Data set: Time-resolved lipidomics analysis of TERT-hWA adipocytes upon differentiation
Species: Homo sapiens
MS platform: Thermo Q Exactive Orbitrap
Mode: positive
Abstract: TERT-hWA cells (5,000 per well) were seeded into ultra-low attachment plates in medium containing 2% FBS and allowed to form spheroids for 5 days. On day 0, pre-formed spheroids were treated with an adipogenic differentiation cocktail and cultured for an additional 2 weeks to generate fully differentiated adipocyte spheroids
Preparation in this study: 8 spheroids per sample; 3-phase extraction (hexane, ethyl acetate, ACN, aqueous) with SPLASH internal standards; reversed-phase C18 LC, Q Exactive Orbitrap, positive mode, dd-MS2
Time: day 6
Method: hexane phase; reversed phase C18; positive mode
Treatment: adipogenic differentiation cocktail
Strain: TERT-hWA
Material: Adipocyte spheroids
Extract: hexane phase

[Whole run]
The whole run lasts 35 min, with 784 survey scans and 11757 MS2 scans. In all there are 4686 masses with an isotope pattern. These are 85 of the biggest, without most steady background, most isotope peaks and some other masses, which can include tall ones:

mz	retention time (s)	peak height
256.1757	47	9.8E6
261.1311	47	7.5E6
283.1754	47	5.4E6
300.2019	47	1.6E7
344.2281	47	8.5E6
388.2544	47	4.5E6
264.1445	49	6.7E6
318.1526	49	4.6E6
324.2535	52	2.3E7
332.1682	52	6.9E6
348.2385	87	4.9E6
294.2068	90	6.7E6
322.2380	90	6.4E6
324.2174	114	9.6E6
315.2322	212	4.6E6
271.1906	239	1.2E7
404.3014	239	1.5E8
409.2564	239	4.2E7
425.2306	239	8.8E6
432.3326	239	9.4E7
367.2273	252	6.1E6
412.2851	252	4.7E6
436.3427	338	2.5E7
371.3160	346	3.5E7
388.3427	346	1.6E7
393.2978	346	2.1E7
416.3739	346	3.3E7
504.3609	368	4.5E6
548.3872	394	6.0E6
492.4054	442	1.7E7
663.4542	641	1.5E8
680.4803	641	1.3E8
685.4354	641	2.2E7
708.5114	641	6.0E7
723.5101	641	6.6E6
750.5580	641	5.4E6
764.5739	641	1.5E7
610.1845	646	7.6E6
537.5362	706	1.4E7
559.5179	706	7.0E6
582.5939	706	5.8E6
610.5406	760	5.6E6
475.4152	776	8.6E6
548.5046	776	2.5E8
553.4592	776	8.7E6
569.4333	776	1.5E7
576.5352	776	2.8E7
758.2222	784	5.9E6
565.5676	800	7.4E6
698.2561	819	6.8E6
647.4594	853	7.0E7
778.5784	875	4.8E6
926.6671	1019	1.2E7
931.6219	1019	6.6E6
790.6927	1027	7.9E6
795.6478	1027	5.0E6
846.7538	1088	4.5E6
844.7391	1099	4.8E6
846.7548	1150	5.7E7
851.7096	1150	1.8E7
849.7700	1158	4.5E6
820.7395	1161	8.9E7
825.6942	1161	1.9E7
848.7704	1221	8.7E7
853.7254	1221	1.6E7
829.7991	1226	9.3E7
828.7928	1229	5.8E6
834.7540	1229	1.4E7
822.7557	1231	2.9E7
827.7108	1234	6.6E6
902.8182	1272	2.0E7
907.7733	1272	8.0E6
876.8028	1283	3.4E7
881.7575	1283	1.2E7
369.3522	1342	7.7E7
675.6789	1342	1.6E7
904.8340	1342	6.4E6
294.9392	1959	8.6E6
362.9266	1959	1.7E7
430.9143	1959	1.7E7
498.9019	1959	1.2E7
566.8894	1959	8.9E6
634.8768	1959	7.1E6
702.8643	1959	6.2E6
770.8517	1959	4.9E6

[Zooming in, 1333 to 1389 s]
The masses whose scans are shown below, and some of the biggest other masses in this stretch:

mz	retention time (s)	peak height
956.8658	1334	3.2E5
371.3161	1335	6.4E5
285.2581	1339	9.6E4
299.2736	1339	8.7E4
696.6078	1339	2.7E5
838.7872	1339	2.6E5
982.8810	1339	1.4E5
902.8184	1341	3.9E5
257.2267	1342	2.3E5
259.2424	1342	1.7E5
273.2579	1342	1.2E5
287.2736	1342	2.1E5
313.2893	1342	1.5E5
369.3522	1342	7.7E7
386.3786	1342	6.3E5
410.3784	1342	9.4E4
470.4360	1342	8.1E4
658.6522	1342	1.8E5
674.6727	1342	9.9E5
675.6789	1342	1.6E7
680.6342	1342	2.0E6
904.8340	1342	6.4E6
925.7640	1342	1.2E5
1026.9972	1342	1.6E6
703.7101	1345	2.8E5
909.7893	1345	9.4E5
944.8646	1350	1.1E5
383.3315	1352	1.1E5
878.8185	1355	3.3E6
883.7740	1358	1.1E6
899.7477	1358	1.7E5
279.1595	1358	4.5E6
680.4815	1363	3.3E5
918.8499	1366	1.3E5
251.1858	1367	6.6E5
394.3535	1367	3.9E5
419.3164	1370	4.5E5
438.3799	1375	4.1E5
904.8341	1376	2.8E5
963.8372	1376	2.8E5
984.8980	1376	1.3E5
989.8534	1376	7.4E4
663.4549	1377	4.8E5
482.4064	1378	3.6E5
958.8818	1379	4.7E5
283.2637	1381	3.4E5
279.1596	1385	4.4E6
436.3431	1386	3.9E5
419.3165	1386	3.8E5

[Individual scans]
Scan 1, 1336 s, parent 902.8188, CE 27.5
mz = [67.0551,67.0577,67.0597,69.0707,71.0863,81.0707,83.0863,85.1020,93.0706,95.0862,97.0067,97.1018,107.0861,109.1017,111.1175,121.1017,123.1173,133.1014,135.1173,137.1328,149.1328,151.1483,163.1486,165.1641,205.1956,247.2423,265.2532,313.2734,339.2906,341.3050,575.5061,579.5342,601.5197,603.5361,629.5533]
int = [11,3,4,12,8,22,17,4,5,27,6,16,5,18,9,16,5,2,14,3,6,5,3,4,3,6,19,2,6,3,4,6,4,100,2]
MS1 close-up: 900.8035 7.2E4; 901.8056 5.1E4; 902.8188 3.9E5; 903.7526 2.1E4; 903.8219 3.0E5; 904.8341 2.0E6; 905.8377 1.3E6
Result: Level 3: TG 54:3 | C57H104O6 | [M+NH4]+. Sum composition; the individual chains are not resolved.
Peak formulas, by exact mass:
  m/z 67.0551 C5H7+
  m/z 69.0707 C5H9+
  m/z 71.0863 C5H11+
  m/z 81.0707 C6H9+
  m/z 83.0863 C6H11+
  m/z 93.0706 C7H9+
  m/z 95.0862 C7H11+
  m/z 97.1018 C7H13+
  m/z 107.0861 C8H11+
  m/z 109.1017 C8H13+
  m/z 111.1175 C8H15+
  m/z 121.1017 C9H13+
  m/z 123.1173 C9H15+
  m/z 135.1173 C10H15+
  m/z 149.1328 C11H17+
  m/z 151.1483 C11H19+
  m/z 247.2423 C18H31+
  m/z 265.2532 C18H33O+
  m/z 339.2906 C21H39O3+
  m/z 603.5361 C39H71O4+

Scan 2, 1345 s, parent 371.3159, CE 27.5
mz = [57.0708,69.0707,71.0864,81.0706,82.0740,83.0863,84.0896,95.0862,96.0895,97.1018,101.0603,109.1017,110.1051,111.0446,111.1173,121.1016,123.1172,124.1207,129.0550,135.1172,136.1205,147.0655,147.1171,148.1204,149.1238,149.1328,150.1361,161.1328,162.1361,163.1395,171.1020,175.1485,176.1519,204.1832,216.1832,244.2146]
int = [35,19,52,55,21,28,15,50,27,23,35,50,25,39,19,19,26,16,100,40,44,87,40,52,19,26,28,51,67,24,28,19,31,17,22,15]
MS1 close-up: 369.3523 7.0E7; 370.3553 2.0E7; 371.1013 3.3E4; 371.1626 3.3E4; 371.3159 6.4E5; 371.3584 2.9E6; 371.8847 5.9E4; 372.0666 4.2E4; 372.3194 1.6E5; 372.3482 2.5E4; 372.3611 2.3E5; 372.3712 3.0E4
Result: C22H43O4+; most likely C22H42O4 as [M+H]+. No structure assigned. Confidence 1.00.
Possible structures for C22H42O4 [M+H]+ (probability):
  20% Di(2-ethylhexyl) adipate, CCCCC(CC)COC(=O)CCCCC(=O)OCC(CC)CCCC
  5% Dioctyl adipate, CCCCCCCCOC(=O)CCCCC(=O)OCCCCCCCC
  4% 6-hexadecan-8-yloxy-6-oxohexanoic acid, CCCCCCCCC(CCCCCCC)OC(=O)CCCCC(=O)O
  3% 6-(14-methylpentadecoxy)-6-oxohexanoic acid, CC(C)CCCCCCCCCCCCCOC(=O)CCCCC(=O)O
  68% not listed
Peak formulas, by exact mass:
  m/z 57.0708 C4H9+
  m/z 69.0707 C5H9+
  m/z 71.0864 C5H11+
  m/z 81.0706 C6H9+
  m/z 83.0863 C6H11+
  m/z 95.0862 C7H11+
  m/z 97.1018 C7H13+
  m/z 101.0603 C5H9O2+
  m/z 109.1017 C8H13+
  m/z 111.0446 C6H7O2+
  m/z 111.1173 C8H15+
  m/z 121.1016 C9H13+
  m/z 123.1172 C9H15+
  m/z 129.0550 C6H9O3+
  m/z 135.1172 C10H15+
  m/z 147.0655 C6H11O4+
  m/z 147.1171 C11H15+
  m/z 149.1328 C11H17+
  m/z 161.1328 C12H17+
  m/z 171.1020 C9H15O3+
  m/z 175.1485 C13H19+

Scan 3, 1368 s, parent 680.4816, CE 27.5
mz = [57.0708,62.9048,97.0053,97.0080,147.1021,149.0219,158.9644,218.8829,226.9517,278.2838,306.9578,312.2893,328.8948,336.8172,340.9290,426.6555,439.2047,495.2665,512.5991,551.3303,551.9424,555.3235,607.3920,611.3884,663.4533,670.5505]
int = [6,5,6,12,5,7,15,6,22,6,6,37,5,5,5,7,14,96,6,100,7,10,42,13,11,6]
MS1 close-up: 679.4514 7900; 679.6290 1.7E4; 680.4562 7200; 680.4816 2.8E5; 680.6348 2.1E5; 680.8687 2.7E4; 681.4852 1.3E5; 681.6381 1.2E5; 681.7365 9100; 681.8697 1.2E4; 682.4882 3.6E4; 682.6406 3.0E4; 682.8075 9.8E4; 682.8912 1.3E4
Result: Ion formula C42H67NO4P+; adduct and structure open. Another ion of the same compound would help confirm this. Confidence 0.97.
Peak formulas, by exact mass:
  m/z 57.0708 C4H9+
  m/z 97.0053 CH6O3P+
  m/z 439.2047 C26H32O4P+
  m/z 495.2665 C30H40O4P+
  m/z 551.3303 C34H48O4P+
  m/z 607.3920 C38H56O4P+ (loss of C4H11N)

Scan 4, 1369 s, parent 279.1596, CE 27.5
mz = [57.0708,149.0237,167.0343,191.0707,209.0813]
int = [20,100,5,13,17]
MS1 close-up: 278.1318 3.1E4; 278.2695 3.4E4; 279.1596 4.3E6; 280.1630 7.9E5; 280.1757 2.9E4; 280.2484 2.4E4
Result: C16H23O4+; most likely C16H22O4 as [M+H]+. No structure assigned. Confidence 0.96. Class: Benzene and substituted derivatives.
Possible structures for C16H22O4 [M+H]+ (probability):
  6% 2-O-pentan-2-yl 1-O-propyl benzene-1,2-dicarboxylate, CCCOC(=O)c1ccccc1C(=O)OC(C)CCC
  4% Dibutyl phthalate, CCCCOC(=O)c1ccccc1C(=O)OCCCC
  3% Diisobutyl phthalate, CC(C)COC(=O)c1ccccc1C(=O)OCC(C)C
  87% not listed
Peak formulas, by exact mass:
  m/z 57.0708 C4H9+
  m/z 149.0237 C8H5O3+
  m/z 167.0343 C8H7O4+
  m/z 191.0707 C11H11O3+ (loss of C5H12O)
  m/z 209.0813 C11H13O4+ (loss of C5H10)

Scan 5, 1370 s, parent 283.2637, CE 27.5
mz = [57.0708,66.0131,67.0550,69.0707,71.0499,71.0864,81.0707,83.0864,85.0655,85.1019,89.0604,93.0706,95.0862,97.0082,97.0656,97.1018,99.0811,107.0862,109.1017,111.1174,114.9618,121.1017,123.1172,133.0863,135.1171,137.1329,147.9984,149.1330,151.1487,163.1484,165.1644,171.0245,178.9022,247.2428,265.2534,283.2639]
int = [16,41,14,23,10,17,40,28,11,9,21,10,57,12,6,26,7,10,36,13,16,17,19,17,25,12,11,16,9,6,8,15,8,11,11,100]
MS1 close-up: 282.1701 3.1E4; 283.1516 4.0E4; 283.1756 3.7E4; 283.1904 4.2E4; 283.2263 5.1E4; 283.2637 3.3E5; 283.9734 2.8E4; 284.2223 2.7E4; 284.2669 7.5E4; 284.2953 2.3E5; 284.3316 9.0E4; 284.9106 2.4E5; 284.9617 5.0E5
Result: C18H35O2+; most likely C18H34O2 as [M+H]+. No structure assigned. Confidence 0.91.
Peak formulas, by exact mass:
  m/z 57.0708 C4H9+
  m/z 67.0550 C5H7+
  m/z 69.0707 C5H9+
  m/z 71.0499 C4H7O+
  m/z 71.0864 C5H11+
  m/z 81.0707 C6H9+
  m/z 83.0864 C6H11+
  m/z 85.0655 C5H9O+
  m/z 85.1019 C6H13+
  m/z 93.0706 C7H9+
  m/z 95.0862 C7H11+
  m/z 97.0656 C6H9O+
  m/z 97.1018 C7H13+
  m/z 99.0811 C6H11O+
  m/z 107.0862 C8H11+
  m/z 109.1017 C8H13+
  m/z 111.1174 C8H15+
  m/z 121.1017 C9H13+
  m/z 123.1172 C9H15+
  m/z 135.1171 C10H15+
  m/z 137.1329 C10H17+
  m/z 149.1330 C11H17+
  m/z 151.1487 C11H19+
  m/z 165.1644 C12H21+
  m/z 247.2428 C18H31+ (loss of 2 H2O)
  m/z 265.2534 C18H33O+ (loss of H2O)
  m/z 283.2639 C18H35O2+ (precursor)

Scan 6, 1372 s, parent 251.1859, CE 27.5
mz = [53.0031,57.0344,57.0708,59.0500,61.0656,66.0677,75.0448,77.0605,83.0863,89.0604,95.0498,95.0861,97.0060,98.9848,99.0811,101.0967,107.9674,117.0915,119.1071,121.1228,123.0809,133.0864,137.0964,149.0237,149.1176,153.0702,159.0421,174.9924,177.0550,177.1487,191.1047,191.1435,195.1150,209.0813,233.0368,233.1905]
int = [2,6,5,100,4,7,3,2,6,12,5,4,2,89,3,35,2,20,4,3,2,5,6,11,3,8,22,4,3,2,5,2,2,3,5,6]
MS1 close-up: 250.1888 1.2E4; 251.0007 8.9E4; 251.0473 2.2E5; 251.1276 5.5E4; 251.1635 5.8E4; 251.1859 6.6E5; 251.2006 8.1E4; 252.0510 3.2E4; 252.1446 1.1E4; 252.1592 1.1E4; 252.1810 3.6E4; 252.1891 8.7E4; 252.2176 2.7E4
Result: C12H27O5+; most likely C12H26O5 as [M+H]+. No structure assigned. Confidence 0.98. Class: Organooxygen compounds.
Possible structures for C12H26O5 [M+H]+ (probability):
  31% Tetrapropylene glycol, CC(O)COC(C)COC(C)COC(C)CO
  6% 1-[2-[2-(2-hydroxypropoxy)propoxy]propoxy]propan-2-ol, CC(O)COCC(C)OCC(C)OCC(C)O
  5% 3-[3-[3-(3-hydroxypropoxy)propoxy]propoxy]propan-1-ol, OCCCOCCCOCCCOCCCO
  3% CC(O)COC(C)COCC(C)OCC(C)O
  55% not listed
Peak formulas, by exact mass:
  m/z 57.0344 C3H5O+
  m/z 57.0708 C4H9+
  m/z 59.0500 C3H7O+
  m/z 83.0863 C6H11+
  m/z 89.0604 C4H9O2+
  m/z 95.0498 C6H7O+
  m/z 101.0967 C6H13O+
  m/z 117.0915 C6H13O2+
  m/z 119.1071 C6H15O2+
  m/z 133.0864 C6H13O3+
  m/z 137.0964 C9H13O+

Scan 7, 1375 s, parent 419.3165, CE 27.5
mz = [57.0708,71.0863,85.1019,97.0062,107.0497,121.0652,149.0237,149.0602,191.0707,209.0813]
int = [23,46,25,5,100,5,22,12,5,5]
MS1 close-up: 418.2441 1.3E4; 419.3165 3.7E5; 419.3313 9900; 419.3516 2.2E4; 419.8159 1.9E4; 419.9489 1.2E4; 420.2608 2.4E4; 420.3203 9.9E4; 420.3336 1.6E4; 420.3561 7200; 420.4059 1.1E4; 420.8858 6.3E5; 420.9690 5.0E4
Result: C26H43O4+; most likely C26H42O4 as [M+H]+. No structure assigned. Confidence 0.98.
Peak formulas, by exact mass:
  m/z 57.0708 C4H9+
  m/z 71.0863 C5H11+
  m/z 85.1019 C6H13+
  m/z 107.0497 C7H7O+
  m/z 121.0652 C8H9O+
  m/z 149.0237 C8H5O3+
  m/z 149.0602 C9H9O2+
  m/z 191.0707 C11H11O3+
  m/z 209.0813 C11H13O4+

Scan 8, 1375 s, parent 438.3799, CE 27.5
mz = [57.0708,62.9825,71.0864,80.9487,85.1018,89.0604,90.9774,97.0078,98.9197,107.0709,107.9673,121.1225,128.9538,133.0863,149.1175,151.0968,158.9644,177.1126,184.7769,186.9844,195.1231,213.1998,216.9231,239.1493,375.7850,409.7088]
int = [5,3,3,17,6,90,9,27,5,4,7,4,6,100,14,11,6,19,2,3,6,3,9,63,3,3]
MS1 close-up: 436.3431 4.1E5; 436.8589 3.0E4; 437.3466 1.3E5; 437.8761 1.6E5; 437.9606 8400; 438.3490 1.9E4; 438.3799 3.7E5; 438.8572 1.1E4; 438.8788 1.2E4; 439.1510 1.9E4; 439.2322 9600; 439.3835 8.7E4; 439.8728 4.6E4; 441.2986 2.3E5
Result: C23H52NO6+; most likely C23H48O6 as [M+NH4]+. No structure assigned. Confidence 0.90. Class: Organooxygen compounds.
Peak formulas, by exact mass:
  m/z 57.0708 C4H9+
  m/z 85.1018 C6H13+
  m/z 149.1175 C7H17O3+
  m/z 151.0968 C6H15O4+
  m/z 195.1231 C8H19O5+
  m/z 239.1493 C10H23O6+

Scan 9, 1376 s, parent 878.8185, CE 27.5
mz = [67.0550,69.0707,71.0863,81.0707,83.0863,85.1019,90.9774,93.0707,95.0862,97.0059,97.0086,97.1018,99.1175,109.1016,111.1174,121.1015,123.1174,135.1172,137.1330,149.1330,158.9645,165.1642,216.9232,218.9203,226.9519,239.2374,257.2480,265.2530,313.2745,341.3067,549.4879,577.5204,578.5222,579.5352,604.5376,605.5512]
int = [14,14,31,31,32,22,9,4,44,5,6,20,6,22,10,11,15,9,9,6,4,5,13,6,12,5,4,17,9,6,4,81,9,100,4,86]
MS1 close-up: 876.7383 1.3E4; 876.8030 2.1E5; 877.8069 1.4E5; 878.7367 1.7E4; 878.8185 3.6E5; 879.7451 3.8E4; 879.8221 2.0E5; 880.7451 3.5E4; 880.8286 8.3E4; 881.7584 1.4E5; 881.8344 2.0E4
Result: [M+NH4]+ of TG 52:1, C55H104O6 (rule-based lipid annotation).
Peak formulas, by exact mass:
  m/z 67.0550 C5H7+
  m/z 69.0707 C5H9+
  m/z 71.0863 C5H11+
  m/z 81.0707 C6H9+
  m/z 83.0863 C6H11+
  m/z 85.1019 C6H13+
  m/z 95.0862 C7H11+
  m/z 97.1018 C7H13+
  m/z 99.1175 C7H15+
  m/z 109.1016 C8H13+
  m/z 111.1174 C8H15+
  m/z 121.1015 C9H13+
  m/z 123.1174 C9H15+
  m/z 135.1172 C10H15+
  m/z 137.1330 C10H17+
  m/z 149.1330 C11H17+
  m/z 165.1642 C12H21+
  m/z 239.2374 C16H31O+
  m/z 257.2480 C16H33O2+
  m/z 265.2530 C18H33O+
  m/z 313.2745 C19H37O3+
  m/z 341.3067 C21H41O3+
  m/z 577.5204 C37H69O4+
  m/z 605.5512 C39H73O4+

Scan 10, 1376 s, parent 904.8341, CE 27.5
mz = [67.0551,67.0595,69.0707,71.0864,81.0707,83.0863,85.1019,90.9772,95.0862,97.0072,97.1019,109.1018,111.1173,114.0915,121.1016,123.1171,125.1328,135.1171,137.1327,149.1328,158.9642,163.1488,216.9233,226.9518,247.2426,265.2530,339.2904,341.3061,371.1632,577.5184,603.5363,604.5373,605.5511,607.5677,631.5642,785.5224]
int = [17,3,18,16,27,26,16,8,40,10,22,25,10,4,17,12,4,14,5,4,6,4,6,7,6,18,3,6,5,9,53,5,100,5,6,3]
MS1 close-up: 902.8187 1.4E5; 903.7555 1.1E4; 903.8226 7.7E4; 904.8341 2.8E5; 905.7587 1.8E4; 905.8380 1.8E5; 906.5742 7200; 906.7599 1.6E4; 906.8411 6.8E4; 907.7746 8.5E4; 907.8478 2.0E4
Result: triacylglycerol; TG 54:2; C57H106O6; [M+NH4]+.
Peak formulas, by exact mass:
  m/z 67.0551 C5H7+
  m/z 69.0707 C5H9+
  m/z 71.0864 C5H11+
  m/z 81.0707 C6H9+
  m/z 83.0863 C6H11+
  m/z 85.1019 C6H13+
  m/z 95.0862 C7H11+
  m/z 97.1019 C7H13+
  m/z 109.1018 C8H13+
  m/z 111.1173 C8H15+
  m/z 121.1016 C9H13+
  m/z 123.1171 C9H15+
  m/z 125.1328 C9H17+
  m/z 135.1171 C10H15+
  m/z 137.1327 C10H17+
  m/z 149.1328 C11H17+
  m/z 247.2426 C18H31+
  m/z 265.2530 C18H33O+
  m/z 341.3061 C21H41O3+
  m/z 603.5363 C39H71O4+
  m/z 605.5511 C39H73O4+
  m/z 607.5677 C39H75O4+

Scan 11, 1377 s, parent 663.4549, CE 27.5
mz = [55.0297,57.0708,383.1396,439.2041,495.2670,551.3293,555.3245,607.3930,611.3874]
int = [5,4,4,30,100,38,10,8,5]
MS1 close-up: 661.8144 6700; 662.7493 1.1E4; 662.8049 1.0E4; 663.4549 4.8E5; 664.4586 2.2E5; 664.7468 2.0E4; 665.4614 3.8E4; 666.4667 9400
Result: [M+H]+, C42H63O4P, CC(C)(C)c1ccc(OP(=O)(Oc2ccc(C(C)(C)C)cc2C(C)(C)C)Oc2ccc(C(C)(C)C)cc2C(C)(C)C)c(C(C)(C)C)c1, Tris(2,4-di-tert-butylphenyl)phosphate [level 2].
Peak formulas, by exact mass:
  m/z 439.2041 C26H32O4P+
  m/z 495.2670 C30H40O4P+
  m/z 551.3293 C34H48O4P+
  m/z 607.3930 C38H56O4P+ (loss of C4H8)

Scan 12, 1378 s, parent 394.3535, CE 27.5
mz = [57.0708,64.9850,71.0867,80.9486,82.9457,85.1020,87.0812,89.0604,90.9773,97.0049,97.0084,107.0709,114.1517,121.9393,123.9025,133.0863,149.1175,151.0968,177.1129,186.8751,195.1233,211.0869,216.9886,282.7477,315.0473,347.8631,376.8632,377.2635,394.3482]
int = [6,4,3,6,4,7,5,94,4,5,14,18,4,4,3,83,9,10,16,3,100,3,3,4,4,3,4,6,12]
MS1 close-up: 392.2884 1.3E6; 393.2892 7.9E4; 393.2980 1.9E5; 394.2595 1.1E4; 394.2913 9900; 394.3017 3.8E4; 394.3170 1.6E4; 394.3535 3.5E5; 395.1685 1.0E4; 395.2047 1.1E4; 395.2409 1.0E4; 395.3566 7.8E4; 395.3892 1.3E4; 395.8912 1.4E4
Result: C21H48NO5+; most likely C21H44O5 as [M+NH4]+. No structure assigned. Confidence 0.95. Class: Organooxygen compounds.
Possible structures for C21H44O5 [M+NH4]+ (probability):
  13% 2-[2-[2-(2-tridecoxyethoxy)ethoxy]ethoxy]ethanol, CCCCCCCCCCCCCOCCOCCOCCOCCO
  6% 2-[2-[2-(2-tridecan-7-yloxyethoxy)ethoxy]ethoxy]ethanol, CCCCCCC(CCCCCC)OCCOCCOCCOCCO
  4% CCCCCCCCCCCC(C)OCCOCCOCCOCCO (in silico)
  77% not listed
Peak formulas, by exact mass:
  m/z 57.0708 C4H9+
  m/z 85.1020 C6H13+
  m/z 87.0812 C5H11O+
  m/z 107.0709 C4H11O3+
  m/z 149.1175 C7H17O3+
  m/z 151.0968 C6H15O4+
  m/z 195.1233 C8H19O5+

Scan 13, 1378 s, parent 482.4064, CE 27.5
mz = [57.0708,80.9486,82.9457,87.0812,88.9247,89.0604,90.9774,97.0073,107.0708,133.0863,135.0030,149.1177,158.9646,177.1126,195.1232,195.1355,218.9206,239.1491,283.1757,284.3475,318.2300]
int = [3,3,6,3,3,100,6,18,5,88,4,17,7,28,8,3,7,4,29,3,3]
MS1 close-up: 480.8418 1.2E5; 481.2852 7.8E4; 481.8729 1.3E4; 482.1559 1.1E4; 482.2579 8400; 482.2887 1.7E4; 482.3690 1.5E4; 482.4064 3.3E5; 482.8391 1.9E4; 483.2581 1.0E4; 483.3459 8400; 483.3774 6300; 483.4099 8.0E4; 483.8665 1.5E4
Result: C25H56NO7+; most likely C25H52O7 as [M+NH4]+. No structure assigned. Confidence 0.90. Class: Organooxygen compounds.
Possible structures for C25H52O7 [M+NH4]+ (probability):
  27% CCCCCCCCCCCCCOCCOCCOCCOCCOCCOCCO
  8% CCCCCCCCCCCC(C)OCCOCCOCCOCCOCCOCCO (in silico)
  65% not listed
Peak formulas, by exact mass:
  m/z 107.0708 C4H11O3+
  m/z 149.1177 C7H17O3+
  m/z 195.1232 C8H19O5+
  m/z 283.1757 C12H27O7+

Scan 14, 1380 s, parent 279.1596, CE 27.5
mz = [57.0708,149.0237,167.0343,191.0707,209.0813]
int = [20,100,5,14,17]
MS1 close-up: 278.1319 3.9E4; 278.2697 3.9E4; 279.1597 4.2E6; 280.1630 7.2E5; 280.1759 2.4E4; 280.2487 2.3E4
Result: C16H23O4+; most likely C16H22O4 as [M+H]+. No structure assigned. Confidence 0.96. Class: Benzene and substituted derivatives.
Possible structures for C16H22O4 [M+H]+ (probability):
  6% 2-O-pentan-2-yl 1-O-propyl benzene-1,2-dicarboxylate, CCCOC(=O)c1ccccc1C(=O)OC(C)CCC
  4% Dibutyl phthalate, CCCCOC(=O)c1ccccc1C(=O)OCCCC
  3% Diisobutyl phthalate, CC(C)COC(=O)c1ccccc1C(=O)OCC(C)C
  87% not listed
Peak formulas, by exact mass:
  m/z 57.0708 C4H9+
  m/z 149.0237 C8H5O3+
  m/z 167.0343 C8H7O4+
  m/z 191.0707 C11H11O3+ (loss of C5H12O)
  m/z 209.0813 C11H13O4+ (loss of C5H10)

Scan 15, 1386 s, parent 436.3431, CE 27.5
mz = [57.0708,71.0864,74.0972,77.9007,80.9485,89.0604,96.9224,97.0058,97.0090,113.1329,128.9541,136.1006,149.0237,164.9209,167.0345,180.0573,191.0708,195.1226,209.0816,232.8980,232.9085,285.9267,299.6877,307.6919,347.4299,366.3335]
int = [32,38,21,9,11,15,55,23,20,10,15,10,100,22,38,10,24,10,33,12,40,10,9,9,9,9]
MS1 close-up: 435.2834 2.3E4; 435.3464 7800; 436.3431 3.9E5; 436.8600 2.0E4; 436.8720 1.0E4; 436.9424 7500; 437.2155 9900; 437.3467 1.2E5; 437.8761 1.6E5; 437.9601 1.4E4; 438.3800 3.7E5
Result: Ion formula C26H46NO4+; adduct and structure open. Confidence 1.00. Class: Benzene and substituted derivatives.
Peak formulas, by exact mass:
  m/z 57.0708 C4H9+
  m/z 71.0864 C5H11+
  m/z 113.1329 C8H17+
  m/z 149.0237 C8H5O3+
  m/z 167.0345 C8H7O4+
  m/z 191.0708 C11H11O3+
  m/z 209.0816 C11H13O4+

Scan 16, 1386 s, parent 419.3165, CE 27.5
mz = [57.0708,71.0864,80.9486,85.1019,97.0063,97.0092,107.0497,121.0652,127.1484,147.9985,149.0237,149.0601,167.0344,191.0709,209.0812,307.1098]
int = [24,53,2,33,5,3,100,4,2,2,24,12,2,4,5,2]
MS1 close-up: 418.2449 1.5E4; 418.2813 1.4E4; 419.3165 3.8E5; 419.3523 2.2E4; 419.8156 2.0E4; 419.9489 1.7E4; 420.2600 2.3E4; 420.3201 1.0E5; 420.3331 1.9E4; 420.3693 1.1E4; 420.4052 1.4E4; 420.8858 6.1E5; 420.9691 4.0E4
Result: C26H43O4+; most likely C26H42O4 as [M+H]+. No structure assigned. Confidence 0.98.
Peak formulas, by exact mass:
  m/z 57.0708 C4H9+
  m/z 71.0864 C5H11+
  m/z 85.1019 C6H13+
  m/z 107.0497 C7H7O+
  m/z 149.0237 C8H5O3+
  m/z 149.0601 C9H9O2+
  m/z 191.0709 C11H11O3+
  m/z 209.0812 C11H13O4+

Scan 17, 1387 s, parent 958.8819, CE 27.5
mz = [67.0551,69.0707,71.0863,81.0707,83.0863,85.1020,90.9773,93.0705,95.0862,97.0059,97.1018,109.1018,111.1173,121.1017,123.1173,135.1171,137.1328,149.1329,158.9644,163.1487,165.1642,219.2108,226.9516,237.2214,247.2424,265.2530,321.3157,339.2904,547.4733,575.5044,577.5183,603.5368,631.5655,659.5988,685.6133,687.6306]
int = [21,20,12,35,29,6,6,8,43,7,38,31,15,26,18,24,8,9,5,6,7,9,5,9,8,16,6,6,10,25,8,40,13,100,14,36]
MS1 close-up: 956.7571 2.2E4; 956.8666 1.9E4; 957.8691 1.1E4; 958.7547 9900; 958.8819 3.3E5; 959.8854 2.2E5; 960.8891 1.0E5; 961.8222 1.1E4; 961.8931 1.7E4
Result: [M+NH4]+ of TG 58:3, C61H112O6 (rule-based lipid annotation).
Peak formulas, by exact mass:
  m/z 67.0551 C5H7+
  m/z 69.0707 C5H9+
  m/z 71.0863 C5H11+
  m/z 81.0707 C6H9+
  m/z 83.0863 C6H11+
  m/z 85.1020 C6H13+
  m/z 93.0705 C7H9+
  m/z 95.0862 C7H11+
  m/z 97.1018 C7H13+
  m/z 109.1018 C8H13+
  m/z 111.1173 C8H15+
  m/z 121.1017 C9H13+
  m/z 123.1173 C9H15+
  m/z 135.1171 C10H15+
  m/z 137.1328 C10H17+
  m/z 149.1329 C11H17+
  m/z 163.1487 C12H19+
  m/z 165.1642 C12H21+
  m/z 219.2108 C16H27+
  m/z 237.2214 C16H29O+
  m/z 247.2424 C18H31+
  m/z 265.2530 C18H33O+
  m/z 321.3157 C22H41O+
  m/z 339.2904 C21H39O3+
  m/z 547.4733 C35H63O4+
  m/z 575.5044 C37H67O4+
  m/z 603.5368 C39H71O4+
  m/z 659.5988 C43H79O4+
  m/z 687.6306 C45H83O4+

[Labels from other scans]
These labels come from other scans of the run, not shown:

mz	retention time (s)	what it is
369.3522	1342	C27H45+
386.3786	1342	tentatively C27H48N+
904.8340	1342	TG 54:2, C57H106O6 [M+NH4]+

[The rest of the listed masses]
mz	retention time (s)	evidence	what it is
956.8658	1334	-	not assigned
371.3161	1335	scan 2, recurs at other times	probably C22H42O4 [M+H]+ (perhaps background, or a peak's tail)
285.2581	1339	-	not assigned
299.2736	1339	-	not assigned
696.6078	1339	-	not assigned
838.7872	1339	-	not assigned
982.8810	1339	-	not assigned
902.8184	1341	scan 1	TG 54:3, C57H104O6 [M+NH4]+
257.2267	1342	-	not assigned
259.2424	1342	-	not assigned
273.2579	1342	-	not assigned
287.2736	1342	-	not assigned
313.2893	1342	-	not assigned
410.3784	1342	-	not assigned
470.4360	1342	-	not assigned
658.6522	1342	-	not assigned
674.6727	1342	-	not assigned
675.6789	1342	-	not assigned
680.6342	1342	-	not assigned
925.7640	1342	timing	probably [M+K]+ of the molecule that gives 904.8340 (TG 54:2)
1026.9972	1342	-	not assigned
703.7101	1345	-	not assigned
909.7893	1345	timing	probably [M+Na]+ of the molecule that gives 904.8340 (TG 54:2)
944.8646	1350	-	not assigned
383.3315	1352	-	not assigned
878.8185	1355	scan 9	TG 52:1, C55H104O6 [M+NH4]+
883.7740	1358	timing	probably [M+Na]+ of the molecule that gives 878.8185 (TG 52:1)
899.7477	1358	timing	probably [M+K]+ of the molecule that gives 878.8185 (TG 52:1)
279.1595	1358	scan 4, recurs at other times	probably C16H22O4 [M+H]+ (perhaps background, or a peak's tail)
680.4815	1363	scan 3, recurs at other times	probably C42H67NO4P+ (perhaps background, or a peak's tail)
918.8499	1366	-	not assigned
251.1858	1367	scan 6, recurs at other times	probably C12H26O5 [M+H]+ (perhaps background, or a peak's tail)
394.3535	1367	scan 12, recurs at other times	probably C21H44O5 [M+NH4]+ (perhaps background, or a peak's tail)
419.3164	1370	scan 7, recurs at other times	probably C26H42O4 [M+H]+ (perhaps background, or a peak's tail)
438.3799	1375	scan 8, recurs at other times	probably C23H48O6 [M+NH4]+ (perhaps background, or a peak's tail)
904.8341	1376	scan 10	TG 54:2, C57H106O6 [M+NH4]+
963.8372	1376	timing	probably [M+Na]+ of the molecule that gives 958.8818 (TG 58:3)
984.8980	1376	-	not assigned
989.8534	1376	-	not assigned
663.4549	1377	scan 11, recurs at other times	putatively Tris(2,4-di-tert-butylphenyl)phosphate, C42H63O4P [M+H]+, usually a lab contaminant (perhaps background, or a peak's tail)
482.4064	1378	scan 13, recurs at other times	probably C25H52O7 [M+NH4]+ (perhaps background, or a peak's tail)
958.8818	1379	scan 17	TG 58:3, C61H112O6 [M+NH4]+
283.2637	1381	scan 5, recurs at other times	probably C18H34O2 [M+H]+ (perhaps background, or a peak's tail)
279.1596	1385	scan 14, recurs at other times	probably C16H22O4 [M+H]+ (perhaps background, or a peak's tail)
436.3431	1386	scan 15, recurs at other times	C26H46NO4+ (perhaps background, or a peak's tail)
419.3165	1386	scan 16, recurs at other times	probably C26H42O4 [M+H]+ (perhaps background, or a peak's tail)

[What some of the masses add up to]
- At 1342 s, 3 masses probably come from one molecule, TG 54:2 (C57H106O6): 904.8340 [M+NH4]+, 909.7893 [M+Na]+ and 925.7640 [M+K]+.
- At 1355 s, 3 masses probably come from one molecule, TG 52:1 (C55H104O6): 878.8185 [M+NH4]+, 883.7740 [M+Na]+ and 899.7477 [M+K]+.
- At 1379 s, 2 masses probably come from one molecule, TG 58:3 (C61H112O6): 958.8818 [M+NH4]+ and 963.8372 [M+Na]+.